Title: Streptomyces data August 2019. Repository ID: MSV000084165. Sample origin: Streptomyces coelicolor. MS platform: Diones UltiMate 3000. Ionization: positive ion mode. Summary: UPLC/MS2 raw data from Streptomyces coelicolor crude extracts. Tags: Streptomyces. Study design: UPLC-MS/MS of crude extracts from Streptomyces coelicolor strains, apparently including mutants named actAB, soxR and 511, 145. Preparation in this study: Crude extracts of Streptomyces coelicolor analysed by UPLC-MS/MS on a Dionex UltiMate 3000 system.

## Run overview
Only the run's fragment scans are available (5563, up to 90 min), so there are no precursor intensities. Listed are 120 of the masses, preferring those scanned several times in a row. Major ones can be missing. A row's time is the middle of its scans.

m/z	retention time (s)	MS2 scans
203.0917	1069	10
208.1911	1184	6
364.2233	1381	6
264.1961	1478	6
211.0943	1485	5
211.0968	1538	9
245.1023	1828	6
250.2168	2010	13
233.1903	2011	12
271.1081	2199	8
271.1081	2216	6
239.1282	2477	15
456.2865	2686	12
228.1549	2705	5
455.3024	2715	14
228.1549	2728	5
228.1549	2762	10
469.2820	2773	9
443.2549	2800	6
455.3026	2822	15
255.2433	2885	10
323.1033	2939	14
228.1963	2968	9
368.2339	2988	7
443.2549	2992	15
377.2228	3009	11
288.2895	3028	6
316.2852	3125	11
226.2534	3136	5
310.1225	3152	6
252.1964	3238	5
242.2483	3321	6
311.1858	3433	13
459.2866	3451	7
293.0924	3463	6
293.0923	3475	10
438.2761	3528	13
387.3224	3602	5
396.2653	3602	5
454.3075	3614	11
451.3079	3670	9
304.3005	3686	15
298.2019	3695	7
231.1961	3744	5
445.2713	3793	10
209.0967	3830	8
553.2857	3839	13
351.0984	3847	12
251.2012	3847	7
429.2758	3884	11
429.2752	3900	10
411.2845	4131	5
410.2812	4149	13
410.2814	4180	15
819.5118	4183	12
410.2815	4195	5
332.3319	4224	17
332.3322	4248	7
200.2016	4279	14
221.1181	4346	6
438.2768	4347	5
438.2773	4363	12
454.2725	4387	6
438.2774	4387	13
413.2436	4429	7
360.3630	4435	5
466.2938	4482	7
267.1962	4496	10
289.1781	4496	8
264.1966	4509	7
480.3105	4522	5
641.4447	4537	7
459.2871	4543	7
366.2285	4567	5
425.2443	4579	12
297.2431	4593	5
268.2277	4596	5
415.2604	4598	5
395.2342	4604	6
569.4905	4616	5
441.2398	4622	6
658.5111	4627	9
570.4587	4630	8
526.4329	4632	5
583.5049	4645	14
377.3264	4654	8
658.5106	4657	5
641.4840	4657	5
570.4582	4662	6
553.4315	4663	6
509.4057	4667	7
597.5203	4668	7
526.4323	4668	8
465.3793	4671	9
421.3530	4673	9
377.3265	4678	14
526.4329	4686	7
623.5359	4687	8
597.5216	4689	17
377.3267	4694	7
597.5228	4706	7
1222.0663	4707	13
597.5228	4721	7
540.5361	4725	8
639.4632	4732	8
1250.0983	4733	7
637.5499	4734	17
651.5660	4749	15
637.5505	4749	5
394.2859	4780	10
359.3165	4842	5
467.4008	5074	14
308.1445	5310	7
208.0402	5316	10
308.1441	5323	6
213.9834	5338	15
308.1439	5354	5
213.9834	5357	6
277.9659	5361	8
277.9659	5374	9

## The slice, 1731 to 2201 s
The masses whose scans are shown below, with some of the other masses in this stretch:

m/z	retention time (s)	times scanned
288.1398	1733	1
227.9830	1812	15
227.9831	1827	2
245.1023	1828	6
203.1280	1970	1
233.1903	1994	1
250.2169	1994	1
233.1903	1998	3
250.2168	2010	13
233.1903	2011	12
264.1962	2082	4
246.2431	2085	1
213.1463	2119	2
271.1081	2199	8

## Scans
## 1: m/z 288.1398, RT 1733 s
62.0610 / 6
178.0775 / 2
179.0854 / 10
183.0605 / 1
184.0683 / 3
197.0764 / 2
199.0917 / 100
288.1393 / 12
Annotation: Ion formula C17H19FNO2+; adduct and structure open. Class: Benzene and substituted derivatives.
Assigned peaks:
m/z 62.0610 C2H8NO+
m/z 179.0854 C14H11+
m/z 199.0917 C14H12F+ loss of C3H7NO2
m/z 288.1393 precursor

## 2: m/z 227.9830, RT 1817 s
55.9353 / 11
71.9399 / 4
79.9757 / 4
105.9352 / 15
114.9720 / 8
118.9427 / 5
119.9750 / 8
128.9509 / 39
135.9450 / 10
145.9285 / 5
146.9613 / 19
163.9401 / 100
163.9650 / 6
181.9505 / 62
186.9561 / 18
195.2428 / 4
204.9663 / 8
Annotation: Reads as inorganic or metal-containing ion.

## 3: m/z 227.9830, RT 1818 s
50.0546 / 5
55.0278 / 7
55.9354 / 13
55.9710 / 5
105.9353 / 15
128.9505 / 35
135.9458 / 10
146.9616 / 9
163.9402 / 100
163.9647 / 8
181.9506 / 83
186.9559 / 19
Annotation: Reads as inorganic or metal-containing ion.

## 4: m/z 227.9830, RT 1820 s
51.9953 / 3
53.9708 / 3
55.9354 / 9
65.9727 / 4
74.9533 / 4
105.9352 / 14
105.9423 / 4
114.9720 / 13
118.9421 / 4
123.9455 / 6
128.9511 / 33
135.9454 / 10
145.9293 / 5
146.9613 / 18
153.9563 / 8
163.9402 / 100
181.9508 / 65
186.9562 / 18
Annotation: Reads as inorganic or metal-containing ion.

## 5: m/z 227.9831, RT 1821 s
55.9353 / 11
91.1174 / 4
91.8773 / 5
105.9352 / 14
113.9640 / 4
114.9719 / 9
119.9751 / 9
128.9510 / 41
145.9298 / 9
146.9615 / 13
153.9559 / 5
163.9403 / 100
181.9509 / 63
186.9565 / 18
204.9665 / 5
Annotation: Reads as inorganic or metal-containing ion.

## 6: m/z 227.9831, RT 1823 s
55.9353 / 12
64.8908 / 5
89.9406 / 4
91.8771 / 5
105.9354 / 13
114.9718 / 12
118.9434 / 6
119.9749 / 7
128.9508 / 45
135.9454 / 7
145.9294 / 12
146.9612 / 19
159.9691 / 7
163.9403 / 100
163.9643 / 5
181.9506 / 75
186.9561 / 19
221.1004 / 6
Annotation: Reads as inorganic or metal-containing ion.

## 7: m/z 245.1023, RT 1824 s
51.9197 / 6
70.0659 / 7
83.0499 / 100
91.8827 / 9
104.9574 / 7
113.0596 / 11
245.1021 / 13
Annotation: Ion formula C11H17O6+; adduct and structure open. This scan alone may not settle the call.
Assigned peaks:
m/z 83.0499 C5H7O+
m/z 113.0596 C6H9O2+
m/z 245.1021 precursor

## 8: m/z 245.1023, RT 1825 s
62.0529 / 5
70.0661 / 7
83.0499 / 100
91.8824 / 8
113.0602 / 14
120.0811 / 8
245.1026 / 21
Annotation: Ion formula C11H17O6+; adduct and structure open. This scan alone may not settle the call.
Assigned peaks:
m/z 83.0499 C5H7O+
m/z 113.0602 C6H9O2+
m/z 245.1026 precursor

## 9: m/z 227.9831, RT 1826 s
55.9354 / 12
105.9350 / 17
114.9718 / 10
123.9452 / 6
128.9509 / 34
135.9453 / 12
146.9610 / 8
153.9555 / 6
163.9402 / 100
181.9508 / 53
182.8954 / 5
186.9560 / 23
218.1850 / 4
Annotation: Reads as inorganic or metal-containing ion.

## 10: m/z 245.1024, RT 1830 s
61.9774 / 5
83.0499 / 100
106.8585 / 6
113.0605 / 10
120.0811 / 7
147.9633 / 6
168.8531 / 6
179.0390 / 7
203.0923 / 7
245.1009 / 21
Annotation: Ion formula C11H17O6+; adduct and structure open.
Assigned peaks:
m/z 83.0499 C5H7O+
m/z 113.0605 C6H9O2+
m/z 203.0923 C9H15O5+ loss of C2H2O
m/z 245.1009 precursor

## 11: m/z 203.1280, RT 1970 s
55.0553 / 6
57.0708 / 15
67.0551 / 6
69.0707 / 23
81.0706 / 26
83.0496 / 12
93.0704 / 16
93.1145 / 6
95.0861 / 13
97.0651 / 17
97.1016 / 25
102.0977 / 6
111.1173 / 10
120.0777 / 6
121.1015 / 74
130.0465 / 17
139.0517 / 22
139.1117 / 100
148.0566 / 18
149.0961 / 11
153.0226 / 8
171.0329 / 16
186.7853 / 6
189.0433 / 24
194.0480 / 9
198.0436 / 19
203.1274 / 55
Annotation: Likely formula C10H18O4 ([M+H]+, ion C10H19O4+).
Chance of each structure for C10H18O4 [M+H]+:
Sebacic acid, O=C(O)CCCCCCCCC(=O)O: 0.49
none of these: 0.51
Assigned peaks:
m/z 55.0553 C4H7+
m/z 57.0708 C4H9+
m/z 67.0551 C5H7+
m/z 69.0707 C5H9+
m/z 81.0706 C6H9+
m/z 83.0496 C5H7O+
m/z 93.0704 C7H9+
m/z 95.0861 C7H11+
m/z 97.0651 C6H9O+
m/z 97.1016 C7H13+
m/z 111.1173 C8H15+ loss of C2H4O4
m/z 121.1015 C9H13+
m/z 139.1117 C9H15O+ loss of CH2O2 + H2O
m/z 149.0961 C10H13O+ loss of 3 H2O
m/z 203.1274 precursor

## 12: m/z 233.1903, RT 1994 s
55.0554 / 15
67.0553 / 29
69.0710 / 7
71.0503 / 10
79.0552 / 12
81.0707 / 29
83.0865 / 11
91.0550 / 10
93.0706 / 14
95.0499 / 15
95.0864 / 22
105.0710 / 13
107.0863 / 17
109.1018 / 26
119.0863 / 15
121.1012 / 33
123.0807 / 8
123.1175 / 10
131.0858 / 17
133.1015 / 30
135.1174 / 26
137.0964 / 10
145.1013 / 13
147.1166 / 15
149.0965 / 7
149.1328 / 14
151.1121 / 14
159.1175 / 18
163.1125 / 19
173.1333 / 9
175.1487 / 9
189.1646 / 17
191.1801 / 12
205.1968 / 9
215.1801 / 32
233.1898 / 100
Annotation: Ion formula C16H25O+; adduct and structure open.
Assigned peaks:
m/z 67.0553 C5H7+
m/z 69.0710 C5H9+
m/z 71.0503 C4H7O+
m/z 79.0552 C6H7+
m/z 81.0707 C6H9+
m/z 83.0865 C6H11+
m/z 91.0550 C7H7+
m/z 93.0706 C7H9+
m/z 95.0499 C6H7O+
m/z 95.0864 C7H11+
m/z 105.0710 C8H9+
m/z 107.0863 C8H11+
m/z 109.1018 C8H13+
m/z 119.0863 C9H11+
m/z 121.1012 C9H13+
m/z 123.0807 C8H11O+
m/z 123.1175 C9H15+
m/z 131.0858 C10H11+
m/z 133.1015 C10H13+
m/z 135.1174 C10H15+ loss of C6H10O
m/z 137.0964 C9H13O+ loss of C7H12
m/z 145.1013 C11H13+ loss of C5H12O
m/z 147.1166 C11H15+ loss of C5H10O
m/z 149.0965 C10H13O+ loss of C6H12
m/z 149.1328 C11H17+ loss of C5H8O
m/z 151.1121 C10H15O+ loss of C6H10
m/z 159.1175 C12H15+ loss of C4H10O
m/z 163.1125 C11H15O+ loss of C5H10
m/z 173.1333 C13H17+ loss of C3H8O
m/z 175.1487 C13H19+ loss of C3H6O
m/z 189.1646 C14H21+ loss of C2H4O
m/z 191.1801 C14H23+ loss of C2H2O
m/z 215.1801 C16H23+ loss of H2O
m/z 233.1898 precursor

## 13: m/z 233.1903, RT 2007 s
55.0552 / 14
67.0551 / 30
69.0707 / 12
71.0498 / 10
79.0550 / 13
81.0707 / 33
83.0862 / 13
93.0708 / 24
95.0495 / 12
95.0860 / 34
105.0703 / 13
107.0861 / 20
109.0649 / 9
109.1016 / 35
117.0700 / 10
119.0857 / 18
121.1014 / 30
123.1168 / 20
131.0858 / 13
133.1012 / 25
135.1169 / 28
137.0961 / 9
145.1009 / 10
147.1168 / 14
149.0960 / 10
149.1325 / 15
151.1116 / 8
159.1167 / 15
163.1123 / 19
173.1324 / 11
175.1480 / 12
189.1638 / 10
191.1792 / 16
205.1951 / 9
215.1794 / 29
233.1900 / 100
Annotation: Ion formula C16H25O+; adduct and structure open.
Assigned peaks:
m/z 55.0552 C4H7+
m/z 67.0551 C5H7+
m/z 69.0707 C5H9+
m/z 71.0498 C4H7O+
m/z 79.0550 C6H7+
m/z 81.0707 C6H9+
m/z 83.0862 C6H11+
m/z 93.0708 C7H9+
m/z 95.0495 C6H7O+
m/z 95.0860 C7H11+
m/z 105.0703 C8H9+
m/z 107.0861 C8H11+
m/z 109.0649 C7H9O+
m/z 109.1016 C8H13+
m/z 117.0700 C9H9+
m/z 119.0857 C9H11+
m/z 121.1014 C9H13+
m/z 123.1168 C9H15+
m/z 131.0858 C10H11+
m/z 133.1012 C10H13+
m/z 135.1169 C10H15+ loss of C6H10O
m/z 137.0961 C9H13O+ loss of C7H12
m/z 145.1009 C11H13+ loss of C5H12O
m/z 147.1168 C11H15+ loss of C5H10O
m/z 149.0960 C10H13O+ loss of C6H12
m/z 149.1325 C11H17+ loss of C5H8O
m/z 151.1116 C10H15O+ loss of C6H10
m/z 159.1167 C12H15+ loss of C4H10O
m/z 163.1123 C11H15O+ loss of C5H10
m/z 173.1324 C13H17+ loss of C3H8O
m/z 175.1480 C13H19+ loss of C3H6O
m/z 189.1638 C14H21+ loss of C2H4O
m/z 191.1792 C14H23+ loss of C2H2O
m/z 205.1951 C15H25+ loss of CO
m/z 215.1794 C16H23+ loss of H2O
m/z 233.1900 precursor

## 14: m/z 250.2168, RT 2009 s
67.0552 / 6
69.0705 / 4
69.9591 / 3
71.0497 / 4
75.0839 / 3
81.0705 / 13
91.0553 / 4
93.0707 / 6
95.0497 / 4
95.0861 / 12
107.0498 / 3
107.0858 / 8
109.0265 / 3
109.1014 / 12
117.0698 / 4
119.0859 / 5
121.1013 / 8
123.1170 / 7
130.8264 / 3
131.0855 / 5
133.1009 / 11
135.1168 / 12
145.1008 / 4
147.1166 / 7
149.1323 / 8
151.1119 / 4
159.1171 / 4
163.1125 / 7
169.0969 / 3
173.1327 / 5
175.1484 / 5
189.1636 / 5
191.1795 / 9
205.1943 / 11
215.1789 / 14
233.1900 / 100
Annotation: Ion formula C16H28NO+; adduct and structure open.
Assigned peaks:
m/z 67.0552 C5H7+
m/z 71.0497 C4H7O+
m/z 81.0705 C6H9+
m/z 91.0553 C7H7+
m/z 93.0707 C7H9+
m/z 95.0497 C6H7O+
m/z 95.0861 C7H11+
m/z 107.0858 C8H11+
m/z 109.1014 C8H13+
m/z 119.0859 C9H11+
m/z 121.1013 C9H13+
m/z 123.1170 C9H15+
m/z 131.0855 C10H11+
m/z 133.1009 C10H13+
m/z 135.1168 C10H15+
m/z 147.1166 C11H15+
m/z 149.1323 C11H17+
m/z 163.1125 C11H15O+ loss of C5H13N
m/z 173.1327 C13H17+
m/z 175.1484 C13H19+ loss of C3H9NO
m/z 189.1636 C14H21+ loss of C2H7NO
m/z 191.1795 C14H23+ loss of C2H5NO
m/z 215.1789 C16H23+ loss of H2O + NH3
m/z 233.1900 C16H25O+ loss of NH3

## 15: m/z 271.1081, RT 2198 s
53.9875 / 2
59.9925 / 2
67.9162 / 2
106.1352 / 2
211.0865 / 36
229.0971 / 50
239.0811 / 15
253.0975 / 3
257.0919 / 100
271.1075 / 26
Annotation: Likely formula C15H14N2O3 ([M+H]+, ion C15H15N2O3+).
Chance of each structure for C15H14N2O3 [M+H]+:
Sphecoline C, COC(=O)c1cc2c([nH]c3ccccc32)c(C(C)O)n1: 0.14
COC(=O)c1cc2c([nH]c3ccccc32)c(CCO)n1 (in silico): 0.04
none of these: 0.82
Assigned peaks:
m/z 211.0865 C13H11N2O+ loss of C2H4O2
m/z 229.0971 C13H13N2O2+ loss of C2H2O
m/z 239.0811 C14H11N2O2+ loss of CH4O
m/z 257.0919 C14H13N2O3+ loss of CH2
m/z 271.1075 precursor

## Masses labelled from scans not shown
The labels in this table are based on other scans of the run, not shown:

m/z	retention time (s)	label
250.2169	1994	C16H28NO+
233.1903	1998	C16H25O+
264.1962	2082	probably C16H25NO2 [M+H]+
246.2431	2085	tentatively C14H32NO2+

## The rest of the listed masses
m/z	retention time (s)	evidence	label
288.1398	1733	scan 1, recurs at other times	C17H19FNO2+ (perhaps background, or a peak's tail)
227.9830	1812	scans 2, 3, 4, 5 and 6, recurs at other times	probably an inorganic or metal-containing ion (perhaps background, or a peak's tail)
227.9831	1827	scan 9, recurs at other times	probably an inorganic or metal-containing ion (perhaps background, or a peak's tail)
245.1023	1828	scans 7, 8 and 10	probably C11H17O6+
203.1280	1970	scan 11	probably C10H18O4 [M+H]+
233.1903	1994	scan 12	C16H25O+
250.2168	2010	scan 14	C16H28NO+
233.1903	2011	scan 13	C16H25O+
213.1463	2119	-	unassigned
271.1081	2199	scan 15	probably C15H14N2O3 [M+H]+